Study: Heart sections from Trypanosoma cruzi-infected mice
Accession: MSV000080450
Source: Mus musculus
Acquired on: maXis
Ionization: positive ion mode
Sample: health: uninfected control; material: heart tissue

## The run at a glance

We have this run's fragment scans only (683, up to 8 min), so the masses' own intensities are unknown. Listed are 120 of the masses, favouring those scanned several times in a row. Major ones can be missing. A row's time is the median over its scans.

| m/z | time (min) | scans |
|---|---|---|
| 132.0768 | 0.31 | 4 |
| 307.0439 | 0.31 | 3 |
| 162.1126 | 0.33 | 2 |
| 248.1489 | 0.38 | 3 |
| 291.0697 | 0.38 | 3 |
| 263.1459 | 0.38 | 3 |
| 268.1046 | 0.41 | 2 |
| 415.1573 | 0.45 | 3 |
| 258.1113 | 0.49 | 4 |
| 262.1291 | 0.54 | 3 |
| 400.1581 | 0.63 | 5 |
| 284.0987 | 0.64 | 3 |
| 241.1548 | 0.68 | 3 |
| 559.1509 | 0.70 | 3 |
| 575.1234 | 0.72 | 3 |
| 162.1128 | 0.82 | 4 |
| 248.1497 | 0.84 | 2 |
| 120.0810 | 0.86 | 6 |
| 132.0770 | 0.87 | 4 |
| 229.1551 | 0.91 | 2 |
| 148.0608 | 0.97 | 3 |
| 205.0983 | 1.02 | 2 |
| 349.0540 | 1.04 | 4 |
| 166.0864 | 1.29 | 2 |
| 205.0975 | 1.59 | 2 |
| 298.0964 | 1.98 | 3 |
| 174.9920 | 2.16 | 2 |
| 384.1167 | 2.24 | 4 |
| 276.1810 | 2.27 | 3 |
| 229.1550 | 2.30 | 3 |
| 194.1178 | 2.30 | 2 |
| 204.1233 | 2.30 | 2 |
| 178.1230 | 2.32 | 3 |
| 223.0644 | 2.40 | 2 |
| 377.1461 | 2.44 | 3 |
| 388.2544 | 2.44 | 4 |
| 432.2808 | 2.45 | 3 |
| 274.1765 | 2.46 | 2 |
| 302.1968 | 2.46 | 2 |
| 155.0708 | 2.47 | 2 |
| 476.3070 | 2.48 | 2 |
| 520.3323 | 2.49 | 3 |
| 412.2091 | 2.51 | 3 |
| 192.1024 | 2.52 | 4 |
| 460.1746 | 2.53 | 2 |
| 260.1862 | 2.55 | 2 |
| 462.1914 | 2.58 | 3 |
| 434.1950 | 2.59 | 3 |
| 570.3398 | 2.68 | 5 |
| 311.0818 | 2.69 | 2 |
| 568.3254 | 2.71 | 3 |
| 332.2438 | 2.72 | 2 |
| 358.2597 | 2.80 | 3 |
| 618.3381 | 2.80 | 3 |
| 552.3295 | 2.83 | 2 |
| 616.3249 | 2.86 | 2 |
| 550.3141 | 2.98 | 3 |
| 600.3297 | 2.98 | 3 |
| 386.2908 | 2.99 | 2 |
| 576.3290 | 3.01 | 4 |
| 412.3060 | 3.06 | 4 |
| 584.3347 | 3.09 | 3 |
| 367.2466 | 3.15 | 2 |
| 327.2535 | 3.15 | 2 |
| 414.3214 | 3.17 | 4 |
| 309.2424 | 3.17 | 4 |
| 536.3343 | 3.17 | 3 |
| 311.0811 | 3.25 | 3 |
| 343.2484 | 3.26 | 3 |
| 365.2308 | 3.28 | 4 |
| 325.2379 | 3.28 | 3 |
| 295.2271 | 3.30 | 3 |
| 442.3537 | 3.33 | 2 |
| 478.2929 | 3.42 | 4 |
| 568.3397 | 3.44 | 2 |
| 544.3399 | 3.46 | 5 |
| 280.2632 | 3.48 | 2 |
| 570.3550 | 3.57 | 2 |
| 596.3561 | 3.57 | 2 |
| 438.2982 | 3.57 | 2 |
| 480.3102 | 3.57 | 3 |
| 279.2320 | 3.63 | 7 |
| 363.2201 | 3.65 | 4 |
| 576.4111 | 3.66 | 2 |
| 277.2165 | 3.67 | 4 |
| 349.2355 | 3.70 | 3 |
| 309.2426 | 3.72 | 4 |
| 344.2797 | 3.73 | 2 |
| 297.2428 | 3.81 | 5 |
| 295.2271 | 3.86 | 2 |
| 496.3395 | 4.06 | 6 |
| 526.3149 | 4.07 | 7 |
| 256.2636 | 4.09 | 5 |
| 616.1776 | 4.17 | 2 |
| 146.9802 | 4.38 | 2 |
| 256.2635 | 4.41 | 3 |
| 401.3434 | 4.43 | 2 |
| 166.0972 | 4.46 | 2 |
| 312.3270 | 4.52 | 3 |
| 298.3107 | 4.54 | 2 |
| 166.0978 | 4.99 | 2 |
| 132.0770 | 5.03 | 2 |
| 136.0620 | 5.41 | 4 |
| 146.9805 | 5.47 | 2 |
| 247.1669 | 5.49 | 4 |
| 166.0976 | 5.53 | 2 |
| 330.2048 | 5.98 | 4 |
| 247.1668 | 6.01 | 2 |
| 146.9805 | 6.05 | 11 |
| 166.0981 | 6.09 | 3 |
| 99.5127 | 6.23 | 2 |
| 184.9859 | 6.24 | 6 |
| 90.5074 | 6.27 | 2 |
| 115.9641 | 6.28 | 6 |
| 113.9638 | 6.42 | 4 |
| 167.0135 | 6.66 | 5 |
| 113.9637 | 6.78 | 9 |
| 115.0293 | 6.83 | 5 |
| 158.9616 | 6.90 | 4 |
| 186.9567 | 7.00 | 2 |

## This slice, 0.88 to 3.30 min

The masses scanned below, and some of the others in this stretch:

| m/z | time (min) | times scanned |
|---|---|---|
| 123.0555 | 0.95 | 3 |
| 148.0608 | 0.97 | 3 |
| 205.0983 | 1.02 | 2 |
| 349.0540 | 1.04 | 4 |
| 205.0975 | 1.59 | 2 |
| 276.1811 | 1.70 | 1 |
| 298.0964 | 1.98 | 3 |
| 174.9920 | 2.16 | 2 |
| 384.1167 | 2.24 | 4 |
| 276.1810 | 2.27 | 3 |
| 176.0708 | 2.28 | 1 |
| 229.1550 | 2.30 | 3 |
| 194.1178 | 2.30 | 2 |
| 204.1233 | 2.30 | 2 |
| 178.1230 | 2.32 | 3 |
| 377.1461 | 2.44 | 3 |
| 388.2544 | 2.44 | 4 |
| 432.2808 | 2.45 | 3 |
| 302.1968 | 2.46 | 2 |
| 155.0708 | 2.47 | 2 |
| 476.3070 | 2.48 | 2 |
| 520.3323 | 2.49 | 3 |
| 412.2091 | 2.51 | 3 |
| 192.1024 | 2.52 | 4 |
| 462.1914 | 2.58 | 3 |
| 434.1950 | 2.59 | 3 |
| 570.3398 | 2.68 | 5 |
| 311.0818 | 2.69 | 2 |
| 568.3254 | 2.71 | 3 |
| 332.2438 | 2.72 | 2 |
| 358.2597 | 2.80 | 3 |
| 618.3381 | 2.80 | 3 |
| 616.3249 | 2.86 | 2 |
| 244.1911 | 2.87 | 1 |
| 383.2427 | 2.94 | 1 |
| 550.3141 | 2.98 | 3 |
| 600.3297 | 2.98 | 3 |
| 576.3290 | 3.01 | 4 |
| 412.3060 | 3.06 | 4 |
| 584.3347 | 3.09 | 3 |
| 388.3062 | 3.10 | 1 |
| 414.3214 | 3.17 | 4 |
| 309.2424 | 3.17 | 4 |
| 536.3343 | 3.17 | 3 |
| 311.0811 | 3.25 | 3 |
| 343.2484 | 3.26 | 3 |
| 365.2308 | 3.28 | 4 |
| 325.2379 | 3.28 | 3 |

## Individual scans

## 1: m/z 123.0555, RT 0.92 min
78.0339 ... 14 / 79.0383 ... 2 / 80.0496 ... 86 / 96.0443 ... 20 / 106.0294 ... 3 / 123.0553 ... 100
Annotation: [M+H]+ of C6H6N2O: Nicotinamide, NC(=O)c1cccnc1. Confidence 0.91.
Possible structures for C6H6N2O [M+H]+ (probability): Nicotinamide, NC(=O)c1cccnc1, p=91%; something else, p=9%
Peaks: 123.0553: C6H7N2O+ precursor; 96.0443: C5H6NO+; 80.0496: C5H6N+; 78.0339: C5H4N+

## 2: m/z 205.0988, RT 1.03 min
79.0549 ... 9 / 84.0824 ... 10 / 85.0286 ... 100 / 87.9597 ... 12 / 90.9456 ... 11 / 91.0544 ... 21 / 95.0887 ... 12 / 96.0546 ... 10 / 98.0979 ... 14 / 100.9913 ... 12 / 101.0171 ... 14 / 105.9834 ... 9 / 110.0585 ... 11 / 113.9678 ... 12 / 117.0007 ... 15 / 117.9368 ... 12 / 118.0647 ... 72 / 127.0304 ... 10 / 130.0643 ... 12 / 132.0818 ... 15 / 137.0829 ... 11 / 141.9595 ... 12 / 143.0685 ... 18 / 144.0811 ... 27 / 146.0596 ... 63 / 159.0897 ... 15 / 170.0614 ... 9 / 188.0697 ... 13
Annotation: Likely formula C11H12N2O2 ([M+H]+, ion C11H13N2O2+). Confidence 0.90. Likely class: Indoles and derivatives.
Possible structures for C11H12N2O2 [M+H]+ (probability): Tryptophan, NC(Cc1c[nH]c2ccccc12)C(=O)O, p=35%; something else, p=65%
Peaks: 188.0697: C11H10NO2+; 170.0614: C11H8NO+; 146.0596: C9H8NO+; 144.0811: C10H10N+; 132.0818: C9H10N+; 130.0643: C9H8N+; 118.0647: C8H8N+; 91.0544: C7H7+; 85.0286: C4H5O2+; 84.0824: C5H10N+; 79.0549: C6H7+

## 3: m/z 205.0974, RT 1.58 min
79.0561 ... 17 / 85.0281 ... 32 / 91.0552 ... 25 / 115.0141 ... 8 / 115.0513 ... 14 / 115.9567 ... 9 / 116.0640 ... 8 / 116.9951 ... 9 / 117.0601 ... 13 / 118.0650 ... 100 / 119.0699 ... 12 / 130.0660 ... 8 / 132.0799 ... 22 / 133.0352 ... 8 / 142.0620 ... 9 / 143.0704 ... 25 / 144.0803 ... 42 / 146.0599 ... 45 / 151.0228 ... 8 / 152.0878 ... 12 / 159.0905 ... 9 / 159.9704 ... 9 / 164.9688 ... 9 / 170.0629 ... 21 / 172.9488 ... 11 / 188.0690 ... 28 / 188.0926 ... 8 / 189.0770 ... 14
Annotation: Tentative: Tryptophan (C11H12N2O2, [M+H]+), NC(Cc1c[nH]c2ccccc12)C(=O)O, or a close isomer. Compound class: Organoheterocyclic compounds / Indoles and derivatives.
Peaks: 188.0690: C11H10NO2+; 159.0905: C10H11N2+; 146.0599: C9H8NO+; 144.0803: C10H10N+; 132.0799: C9H10N+; 130.0660: C9H8N+; 118.0650: C8H8N+; 115.0513: C4H7N2O2+; 91.0552: C7H7+

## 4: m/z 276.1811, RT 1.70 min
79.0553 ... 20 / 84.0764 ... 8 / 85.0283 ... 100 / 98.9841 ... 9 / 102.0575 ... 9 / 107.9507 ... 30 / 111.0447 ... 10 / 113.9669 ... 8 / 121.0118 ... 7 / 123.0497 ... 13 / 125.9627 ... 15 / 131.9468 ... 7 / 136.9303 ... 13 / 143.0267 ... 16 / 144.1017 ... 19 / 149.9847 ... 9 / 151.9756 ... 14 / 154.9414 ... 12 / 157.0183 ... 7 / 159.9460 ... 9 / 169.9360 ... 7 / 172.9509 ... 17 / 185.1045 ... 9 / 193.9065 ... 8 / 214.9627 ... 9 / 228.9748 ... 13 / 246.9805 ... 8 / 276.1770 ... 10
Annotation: Level 3: CAR 6:0;O | C13H25NO5 | [M+H]+.
Peaks: 144.1017: C7H14NO2+; 121.0118: C3H5O5+; 111.0447: C6H7O2+; 85.0283: C4H5O2+; 79.0553: C6H7+

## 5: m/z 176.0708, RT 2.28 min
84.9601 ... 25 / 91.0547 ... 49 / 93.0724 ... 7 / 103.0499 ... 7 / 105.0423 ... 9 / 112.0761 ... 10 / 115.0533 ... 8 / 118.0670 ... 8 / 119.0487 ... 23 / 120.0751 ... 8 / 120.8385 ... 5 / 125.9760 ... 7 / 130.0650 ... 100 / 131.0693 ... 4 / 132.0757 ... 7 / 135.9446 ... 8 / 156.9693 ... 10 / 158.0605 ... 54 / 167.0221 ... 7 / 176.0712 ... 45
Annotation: Likely formula C10H9NO2 ([M+H]+, ion C10H10NO2+). Confidence 0.97.
Peaks: 176.0712: C10H10NO2+ precursor; 158.0605: C10H8NO+; 130.0650: C9H8N+; 119.0487: C8H7O+; 118.0670: C8H8N+; 115.0533: C9H7+; 91.0547: C7H7+

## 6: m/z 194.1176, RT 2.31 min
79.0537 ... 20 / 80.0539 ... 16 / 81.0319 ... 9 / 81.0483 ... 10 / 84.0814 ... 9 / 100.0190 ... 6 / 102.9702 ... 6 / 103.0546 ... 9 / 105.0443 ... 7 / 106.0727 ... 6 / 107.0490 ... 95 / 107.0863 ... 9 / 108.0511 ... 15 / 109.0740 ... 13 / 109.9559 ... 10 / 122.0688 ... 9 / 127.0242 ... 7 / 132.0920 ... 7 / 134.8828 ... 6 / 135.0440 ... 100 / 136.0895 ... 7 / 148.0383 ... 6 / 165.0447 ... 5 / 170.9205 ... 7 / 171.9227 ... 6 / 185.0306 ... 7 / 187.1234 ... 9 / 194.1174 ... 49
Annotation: Ion formula C11H16NO2+; adduct and structure open. Confidence 1.00.
Peaks: 194.1174: C11H16NO2+ precursor; 135.0440: C8H7O2+; 107.0863: C8H11+; 107.0490: C7H7O+; 103.0546: C8H7+; 84.0814: C5H10N+; 79.0537: C6H7+

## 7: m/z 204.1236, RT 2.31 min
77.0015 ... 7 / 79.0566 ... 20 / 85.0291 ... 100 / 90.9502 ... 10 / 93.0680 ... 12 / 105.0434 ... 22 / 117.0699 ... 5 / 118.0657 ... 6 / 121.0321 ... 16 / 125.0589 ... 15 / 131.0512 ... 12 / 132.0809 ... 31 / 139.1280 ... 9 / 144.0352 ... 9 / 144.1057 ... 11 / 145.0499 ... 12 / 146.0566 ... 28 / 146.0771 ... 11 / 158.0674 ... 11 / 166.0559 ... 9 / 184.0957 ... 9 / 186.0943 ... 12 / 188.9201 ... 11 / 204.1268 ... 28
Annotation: Ion formula C9H18NO4+; adduct and structure open. Confidence 0.94.
Peaks: 145.0499: C6H9O4+; 132.0809: C9H10N+; 125.0589: C7H9O2+; 118.0657: C8H8N+; 85.0291: C4H5O2+

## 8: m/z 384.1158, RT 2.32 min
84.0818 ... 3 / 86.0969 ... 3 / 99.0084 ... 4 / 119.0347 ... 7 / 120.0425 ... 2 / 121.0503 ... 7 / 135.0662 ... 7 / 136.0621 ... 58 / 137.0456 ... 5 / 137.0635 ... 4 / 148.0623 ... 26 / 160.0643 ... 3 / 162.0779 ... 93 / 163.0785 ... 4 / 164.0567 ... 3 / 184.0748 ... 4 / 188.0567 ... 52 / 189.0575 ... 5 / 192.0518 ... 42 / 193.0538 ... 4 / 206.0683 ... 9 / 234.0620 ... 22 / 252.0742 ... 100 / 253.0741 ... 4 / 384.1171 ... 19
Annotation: S-N6-succinyladenosine, C14H17N5O8, [M+H]+, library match (level 2). SMILES O=C(O)CC(Nc1ncnc2c1ncn2C1OC(CO)C(O)C1O)C(=O)O. (Nucleosides, nucleotides, and analogues / Purine nucleosides).
Peaks: 384.1171: C14H18N5O8+ precursor; 252.0742: C9H10N5O4+ (*n1cnc2c(NC(CC(=O)O)C(=O)O)ncnc21)

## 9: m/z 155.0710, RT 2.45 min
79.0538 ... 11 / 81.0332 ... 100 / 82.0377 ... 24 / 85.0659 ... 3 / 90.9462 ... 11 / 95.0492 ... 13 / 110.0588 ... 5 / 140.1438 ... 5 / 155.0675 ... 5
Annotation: Likely formula C8H10O3 ([M+H]+, ion C8H11O3+). Confidence 0.91.
Possible structures for C8H10O3 [M+H]+ (probability): methyl 3-(furan-2-yl)propanoate, COC(=O)CCc1ccco1, p=41%; methyl 3-(furan-3-yl)propanoate, COC(=O)CCc1ccoc1, p=3%; something else, p=56%
Peaks: 95.0492: C6H7O+; 81.0332: C5H5O+; 79.0538: C6H7+

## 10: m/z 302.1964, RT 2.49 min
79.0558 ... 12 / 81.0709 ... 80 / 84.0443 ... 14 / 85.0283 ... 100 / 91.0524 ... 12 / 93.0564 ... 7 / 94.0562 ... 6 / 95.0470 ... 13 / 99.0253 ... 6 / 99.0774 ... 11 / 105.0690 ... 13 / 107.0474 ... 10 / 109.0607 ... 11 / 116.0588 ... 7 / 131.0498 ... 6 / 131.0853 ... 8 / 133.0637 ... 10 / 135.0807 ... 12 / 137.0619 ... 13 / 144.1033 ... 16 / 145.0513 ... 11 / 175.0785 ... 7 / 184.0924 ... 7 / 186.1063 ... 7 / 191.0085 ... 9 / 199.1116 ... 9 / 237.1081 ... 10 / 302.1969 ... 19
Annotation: Fragments are those of a acylcarnitine. Mass fits CAR 8:1;O, C15H27NO5, as [M+H]+.
Peaks: 302.1969: C15H28NO5+ precursor; 199.1116: C14H15O+; 145.0513: C6H9O4+; 144.1033: C7H14NO2+; 135.0807: C9H11O+; 133.0637: C9H9O+; 131.0853: C10H11+; 131.0498: C9H7O+; 105.0690: C8H9+; 93.0564: C3H9O3+; 85.0283: C4H5O2+; 84.0443: C4H6NO+; 81.0709: C6H9+; 79.0558: C6H7+

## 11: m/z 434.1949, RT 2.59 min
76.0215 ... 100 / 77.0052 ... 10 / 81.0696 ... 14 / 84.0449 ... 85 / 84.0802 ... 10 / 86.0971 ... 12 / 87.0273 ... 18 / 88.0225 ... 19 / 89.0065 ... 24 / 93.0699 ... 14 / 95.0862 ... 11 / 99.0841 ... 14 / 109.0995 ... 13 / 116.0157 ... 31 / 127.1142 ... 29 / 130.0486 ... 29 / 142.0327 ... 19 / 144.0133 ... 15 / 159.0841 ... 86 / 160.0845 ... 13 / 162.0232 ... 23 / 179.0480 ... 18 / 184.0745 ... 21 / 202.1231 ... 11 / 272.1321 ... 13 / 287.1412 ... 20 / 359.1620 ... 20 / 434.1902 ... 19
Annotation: Likely formula C18H31N3O7S ([M+H]+, ion C18H32N3O7S+). Confidence 0.97. Likely class: Carboxylic acids and derivatives.
Possible structures for C18H31N3O7S [M+H]+ (probability): CCCCCC(=O)CCSCC(NC(=O)CCC(N)C(=O)O)C(=O)NCC(=O)O (in silico), p=15%; CCCCCC(CC=O)SCC(NC(=O)CCC(N)C(=O)O)C(=O)NCC(=O)O, p=11%; something else, p=74%
Peaks: 359.1620: C16H27N2O5S+; 272.1321: C13H22NO3S+; 202.1231: C13H16NO+; 162.0232: C5H8NO3S+; 159.0841: C8H15OS+; 142.0327: C6H8NOS+; 130.0486: C5H8NO3+; 116.0157: C4H6NOS+; 95.0862: C7H11+; 93.0699: C7H9+; 89.0065: C3H5OS+; 88.0225: C3H6NS+; 87.0273: C4H7S+; 86.0971: C5H12N+; 84.0802: C5H10N+; 84.0449: C4H6NO+; 81.0696: C6H9+; 77.0052: C2H5OS+; 76.0215: C2H6NS+

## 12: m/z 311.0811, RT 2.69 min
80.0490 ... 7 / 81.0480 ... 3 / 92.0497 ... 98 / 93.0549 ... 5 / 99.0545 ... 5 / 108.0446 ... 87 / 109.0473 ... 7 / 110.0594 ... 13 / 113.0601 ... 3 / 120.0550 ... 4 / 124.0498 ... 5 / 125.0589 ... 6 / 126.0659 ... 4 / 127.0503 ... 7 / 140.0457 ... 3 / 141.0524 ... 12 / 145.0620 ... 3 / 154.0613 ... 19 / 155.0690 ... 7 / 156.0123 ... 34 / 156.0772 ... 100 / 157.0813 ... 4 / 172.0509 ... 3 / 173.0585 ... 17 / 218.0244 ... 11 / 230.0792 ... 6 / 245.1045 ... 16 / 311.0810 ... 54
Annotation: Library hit: Sulfadimethoxine; C12H14N4O4S; [M+H]+; COc1cc(NS(=O)(=O)c2ccc(N)cc2)nc(OC)n1. Class: Benzenoids / Benzene and substituted derivatives.
Peaks: 311.0810: C12H15N4O4S+ precursor; 245.1045: C12H13N4O2+; 218.0244: C6H8N3O4S+ (*S(=O)(=O)Nc1cc(OC)nc(OC)n1); 172.0509: C9H6N3O+; 156.0772: C6H10N3O2+ (*Nc1cc(OC)nc(OC)n1); 156.0123: C6H6NO2S+ (*S(=O)(=O)c1ccc(N)cc1); 154.0613: C6H8N3O2+ (*Nc1cc(OC)nc(OC)n1); 140.0457: C5H6N3O2+; 127.0503: C5H7N2O2+; 126.0659: C5H8N3O+; 125.0589: C7H9O2+; 124.0498: C5H6N3O+; 108.0446: C6H6NO+; 99.0545: C4H7N2O+; 92.0497: C6H6N+ (*c1ccc(N)cc1); 80.0490: C5H6N+

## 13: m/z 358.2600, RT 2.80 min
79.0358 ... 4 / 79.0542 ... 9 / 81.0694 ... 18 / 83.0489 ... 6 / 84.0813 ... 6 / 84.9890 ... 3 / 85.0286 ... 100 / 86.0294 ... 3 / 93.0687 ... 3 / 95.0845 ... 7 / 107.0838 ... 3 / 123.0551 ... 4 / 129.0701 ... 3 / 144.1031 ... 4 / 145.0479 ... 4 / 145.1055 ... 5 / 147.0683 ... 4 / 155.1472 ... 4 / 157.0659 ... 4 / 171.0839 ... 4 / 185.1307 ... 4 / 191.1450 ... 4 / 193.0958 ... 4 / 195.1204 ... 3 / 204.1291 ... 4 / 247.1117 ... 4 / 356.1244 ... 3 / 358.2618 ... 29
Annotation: acylcarnitine; CAR 12:1;O; C19H35NO5; [M+H]+. Only the carbons, unsaturation and extra oxygens of the chain are known.
Peaks: 358.2618: C19H36NO5+ precursor; 191.1450: C13H19O+; 95.0845: C7H11+; 85.0286: C4H5O2+; 84.0813: C5H10N+; 83.0489: C5H7O+; 81.0694: C6H9+; 79.0542: C6H7+

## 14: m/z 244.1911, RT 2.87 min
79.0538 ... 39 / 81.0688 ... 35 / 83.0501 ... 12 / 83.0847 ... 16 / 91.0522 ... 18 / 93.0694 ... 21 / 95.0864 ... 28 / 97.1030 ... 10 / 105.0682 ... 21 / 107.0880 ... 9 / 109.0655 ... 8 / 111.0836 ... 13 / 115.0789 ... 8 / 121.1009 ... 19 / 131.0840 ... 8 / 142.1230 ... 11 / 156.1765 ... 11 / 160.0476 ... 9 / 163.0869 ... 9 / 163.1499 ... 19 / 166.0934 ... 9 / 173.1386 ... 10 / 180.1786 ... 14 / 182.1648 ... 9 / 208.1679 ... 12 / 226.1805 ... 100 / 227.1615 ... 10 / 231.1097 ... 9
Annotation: Likely formula C13H25NO3 ([M+H]+, ion C13H26NO3+). Confidence 0.84.
Possible structures for C13H25NO3 [M+H]+ (probability): 13-amino-13-oxotridecanoic acid, NC(=O)CCCCCCCCCCCC(=O)O (in silico), p=13%; something else, p=87%
Peaks: 226.1805: C13H24NO2+; 208.1679: C13H22NO+; 163.1499: C12H19+; 156.1765: C10H22N+; 142.1230: C8H16NO+; 121.1009: C9H13+; 109.0655: C7H9O+; 97.1030: C7H13+; 95.0864: C7H11+; 93.0694: C7H9+; 83.0847: C6H11+; 83.0501: C5H7O+; 81.0688: C6H9+; 79.0538: C6H7+

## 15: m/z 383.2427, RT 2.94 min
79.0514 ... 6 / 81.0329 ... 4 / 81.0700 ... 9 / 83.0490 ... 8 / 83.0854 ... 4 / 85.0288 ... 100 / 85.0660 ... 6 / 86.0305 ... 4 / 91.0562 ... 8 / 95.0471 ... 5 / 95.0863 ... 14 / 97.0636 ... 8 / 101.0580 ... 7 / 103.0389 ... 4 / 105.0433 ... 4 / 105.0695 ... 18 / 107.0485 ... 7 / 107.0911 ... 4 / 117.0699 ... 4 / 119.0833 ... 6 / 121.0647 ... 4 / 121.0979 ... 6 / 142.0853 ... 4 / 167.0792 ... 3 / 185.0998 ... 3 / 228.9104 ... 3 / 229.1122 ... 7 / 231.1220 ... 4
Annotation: Ion formula C21H35O6+; adduct and structure open. This ion alone may not settle the call. Confidence 0.93.
Peaks: 231.1220: C11H19O5+; 117.0699: C9H9+; 107.0485: C7H7O+; 105.0695: C8H9+; 103.0389: C4H7O3+; 97.0636: C6H9O+; 95.0863: C7H11+; 85.0660: C5H9O+; 85.0288: C4H5O2+; 83.0854: C6H11+; 83.0490: C5H7O+; 81.0700: C6H9+; 81.0329: C5H5O+

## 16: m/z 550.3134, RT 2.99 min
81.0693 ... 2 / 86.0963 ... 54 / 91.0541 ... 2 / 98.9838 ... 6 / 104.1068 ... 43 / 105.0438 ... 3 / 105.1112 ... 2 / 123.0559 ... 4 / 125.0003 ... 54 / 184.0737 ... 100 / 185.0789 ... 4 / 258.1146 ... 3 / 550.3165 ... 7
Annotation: Ion formula C26H49NO9P+; adduct and structure open. Confidence 0.93. Likely class: Glycerophospholipids.
Peaks: 550.3165: C26H49NO9P+ precursor; 184.0737: C5H15NO4P+; 125.0003: C2H6O4P+; 104.1068: C5H14NO+; 98.9838: H4O4P+; 86.0963: C5H12N+

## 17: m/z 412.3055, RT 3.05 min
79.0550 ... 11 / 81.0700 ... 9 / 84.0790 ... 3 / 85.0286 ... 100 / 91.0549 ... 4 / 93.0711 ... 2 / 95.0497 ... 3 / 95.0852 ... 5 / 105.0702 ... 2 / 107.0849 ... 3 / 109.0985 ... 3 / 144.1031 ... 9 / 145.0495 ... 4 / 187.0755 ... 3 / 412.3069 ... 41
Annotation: [M+H]+ of CAR 16:2;O, C23H41NO5 (rule-based lipid annotation). Only the carbons, unsaturation and extra oxygens of the chain are known.
Peaks: 412.3069: C23H42NO5+ precursor; 144.1031: C7H14NO2+; 95.0852: C7H11+; 91.0549: C7H7+; 85.0286: C4H5O2+; 81.0700: C6H9+; 79.0550: C6H7+

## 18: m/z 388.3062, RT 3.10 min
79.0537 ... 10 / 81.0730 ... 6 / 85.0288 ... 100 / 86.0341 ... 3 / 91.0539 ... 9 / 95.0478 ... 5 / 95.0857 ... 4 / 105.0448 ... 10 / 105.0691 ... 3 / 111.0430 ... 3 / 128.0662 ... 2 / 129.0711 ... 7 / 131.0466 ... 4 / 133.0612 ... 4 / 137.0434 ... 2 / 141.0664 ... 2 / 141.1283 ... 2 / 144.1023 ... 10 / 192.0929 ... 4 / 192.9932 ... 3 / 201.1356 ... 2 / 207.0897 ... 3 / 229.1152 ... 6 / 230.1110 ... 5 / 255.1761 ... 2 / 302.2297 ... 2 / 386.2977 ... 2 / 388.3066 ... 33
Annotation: [M+H]+ of CAR 14:0;O, C21H41NO5 (rule-based lipid annotation).
Peaks: 388.3066: C21H42NO5+ precursor; 144.1023: C7H14NO2+; 129.0711: C10H9+; 95.0857: C7H11+; 95.0478: C6H7O+; 91.0539: C7H7+; 85.0288: C4H5O2+; 79.0537: C6H7+

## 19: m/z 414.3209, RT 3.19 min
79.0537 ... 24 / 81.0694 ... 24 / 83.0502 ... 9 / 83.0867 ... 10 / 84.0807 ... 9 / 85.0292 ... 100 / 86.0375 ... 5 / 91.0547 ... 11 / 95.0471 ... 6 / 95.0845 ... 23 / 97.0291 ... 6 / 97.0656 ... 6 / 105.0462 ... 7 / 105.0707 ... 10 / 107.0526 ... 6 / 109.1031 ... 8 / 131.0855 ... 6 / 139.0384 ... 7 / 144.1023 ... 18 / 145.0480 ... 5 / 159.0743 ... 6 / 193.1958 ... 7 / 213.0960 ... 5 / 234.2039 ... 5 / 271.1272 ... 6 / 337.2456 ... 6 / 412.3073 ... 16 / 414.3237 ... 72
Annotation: CAR 16:1;O, C23H43NO5, [M+H]+; acylcarnitine by its class-specific fragments. The places of the oxygens and of any double bond are not determined.
Peaks: 414.3237: C23H44NO5+ precursor; 193.1958: C14H25+; 144.1023: C7H14NO2+; 139.0384: C7H7O3+; 131.0855: C10H11+; 105.0707: C8H9+; 97.0656: C6H9O+; 97.0291: C5H5O2+; 95.0845: C7H11+; 91.0547: C7H7+; 85.0292: C4H5O2+; 84.0807: C5H10N+; 83.0867: C6H11+; 83.0502: C5H7O+; 81.0694: C6H9+; 79.0537: C6H7+

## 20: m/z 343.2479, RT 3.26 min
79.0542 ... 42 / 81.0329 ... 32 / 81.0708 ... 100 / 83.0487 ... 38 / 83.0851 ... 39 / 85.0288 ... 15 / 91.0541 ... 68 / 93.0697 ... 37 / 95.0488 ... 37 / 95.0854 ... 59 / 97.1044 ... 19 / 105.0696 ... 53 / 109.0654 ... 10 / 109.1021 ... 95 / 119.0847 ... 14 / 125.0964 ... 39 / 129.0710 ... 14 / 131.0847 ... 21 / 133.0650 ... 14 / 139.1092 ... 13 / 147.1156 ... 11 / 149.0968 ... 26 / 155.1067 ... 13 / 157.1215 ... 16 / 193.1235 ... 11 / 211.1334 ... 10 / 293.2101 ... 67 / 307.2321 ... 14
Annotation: Likely formula C19H34O5 ([M+H]+, ion C19H35O5+). Confidence 0.81.
Peaks: 293.2101: C18H29O3+; 211.1334: C12H19O3+; 157.1215: C9H17O2+; 155.1067: C9H15O2+; 149.0968: C10H13O+; 147.1156: C11H15+; 133.0650: C9H9O+; 131.0847: C10H11+; 129.0710: C10H9+; 125.0964: C8H13O+; 119.0847: C9H11+; 109.1021: C8H13+; 109.0654: C7H9O+; 105.0696: C8H9+; 95.0854: C7H11+; 95.0488: C6H7O+; 93.0697: C7H9+; 91.0541: C7H7+; 85.0288: C4H5O2+; 83.0851: C6H11+; 83.0487: C5H7O+; 81.0708: C6H9+; 81.0329: C5H5O+; 79.0542: C6H7+

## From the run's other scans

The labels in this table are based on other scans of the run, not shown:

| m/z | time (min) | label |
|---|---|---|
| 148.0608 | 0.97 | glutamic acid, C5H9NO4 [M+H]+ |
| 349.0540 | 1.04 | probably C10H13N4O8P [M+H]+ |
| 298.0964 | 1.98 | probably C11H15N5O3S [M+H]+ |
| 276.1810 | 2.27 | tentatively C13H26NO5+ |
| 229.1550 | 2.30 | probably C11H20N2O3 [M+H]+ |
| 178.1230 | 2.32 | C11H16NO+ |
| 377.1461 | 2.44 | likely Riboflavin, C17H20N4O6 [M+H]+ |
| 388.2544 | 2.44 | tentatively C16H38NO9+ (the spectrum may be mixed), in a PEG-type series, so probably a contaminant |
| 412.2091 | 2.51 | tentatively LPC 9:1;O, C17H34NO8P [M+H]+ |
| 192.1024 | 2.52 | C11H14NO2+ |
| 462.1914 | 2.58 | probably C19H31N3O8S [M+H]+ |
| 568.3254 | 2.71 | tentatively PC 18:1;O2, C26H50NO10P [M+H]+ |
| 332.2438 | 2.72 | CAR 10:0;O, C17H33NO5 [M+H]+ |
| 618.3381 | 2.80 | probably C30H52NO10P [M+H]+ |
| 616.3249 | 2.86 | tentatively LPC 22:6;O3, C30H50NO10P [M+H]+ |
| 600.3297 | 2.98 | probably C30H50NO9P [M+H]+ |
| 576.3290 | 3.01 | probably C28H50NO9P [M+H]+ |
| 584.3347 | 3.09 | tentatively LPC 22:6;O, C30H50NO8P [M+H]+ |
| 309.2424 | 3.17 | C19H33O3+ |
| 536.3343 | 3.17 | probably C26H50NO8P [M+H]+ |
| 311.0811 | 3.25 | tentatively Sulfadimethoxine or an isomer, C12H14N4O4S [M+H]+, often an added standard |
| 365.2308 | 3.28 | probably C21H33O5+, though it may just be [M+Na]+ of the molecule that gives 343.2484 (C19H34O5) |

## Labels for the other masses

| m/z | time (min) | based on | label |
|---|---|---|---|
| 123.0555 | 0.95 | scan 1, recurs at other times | Nicotinamide, C6H6N2O [M+H]+ (perhaps background, or a peak's tail) |
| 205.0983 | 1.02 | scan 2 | probably C11H12N2O2 [M+H]+ |
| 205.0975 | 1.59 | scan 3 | tentatively Tryptophan or an isomer, C11H12N2O2 [M+H]+ |
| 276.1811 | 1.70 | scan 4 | CAR 6:0;O, C13H25NO5 [M+H]+ |
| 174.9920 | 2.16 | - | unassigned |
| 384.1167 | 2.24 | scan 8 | putatively S-N6-succinyladenosine, C14H17N5O8 [M+H]+ |
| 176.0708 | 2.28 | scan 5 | probably C10H9NO2 [M+H]+ |
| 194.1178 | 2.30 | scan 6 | C11H16NO2+ |
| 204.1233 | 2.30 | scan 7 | C9H18NO4+ |
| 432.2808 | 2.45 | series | likely a PEG-type polymer or detergent, in a series with steps of C2H4O |
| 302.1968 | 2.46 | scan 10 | CAR 8:1;O, C15H27NO5 [M+H]+ |
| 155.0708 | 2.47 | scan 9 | probably C8H10O3 [M+H]+ |
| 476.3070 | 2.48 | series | likely a PEG-type polymer or detergent, in a series with steps of C2H4O |
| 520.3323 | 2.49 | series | likely a PEG-type polymer or detergent, in a series with steps of C2H4O |
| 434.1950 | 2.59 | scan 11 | probably C18H31N3O7S [M+H]+ |
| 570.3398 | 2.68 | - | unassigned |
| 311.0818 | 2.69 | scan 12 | putatively Sulfadimethoxine, C12H14N4O4S [M+H]+, often an added standard |
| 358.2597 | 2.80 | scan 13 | CAR 12:1;O, C19H35NO5 [M+H]+ |
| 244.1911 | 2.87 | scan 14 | probably C13H25NO3 [M+H]+ |
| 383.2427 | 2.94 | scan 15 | probably C21H35O6+ |
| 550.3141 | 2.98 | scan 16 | C26H49NO9P+ |
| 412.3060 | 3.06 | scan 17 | CAR 16:2;O, C23H41NO5 [M+H]+ |
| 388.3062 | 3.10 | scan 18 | CAR 14:0;O, C21H41NO5 [M+H]+ |
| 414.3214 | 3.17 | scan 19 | CAR 16:1;O, C23H43NO5 [M+H]+ |
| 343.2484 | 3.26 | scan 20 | probably C19H34O5 [M+H]+ |
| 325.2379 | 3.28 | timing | probably [M+H-H2O]+ of the molecule that gives 343.2484 (C19H34O5) |

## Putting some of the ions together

- At 3.26 min, 2 masses probably come from one molecule, C19H34O5: 343.2484 [M+H]+ and 325.2379 [M+H-H2O]+.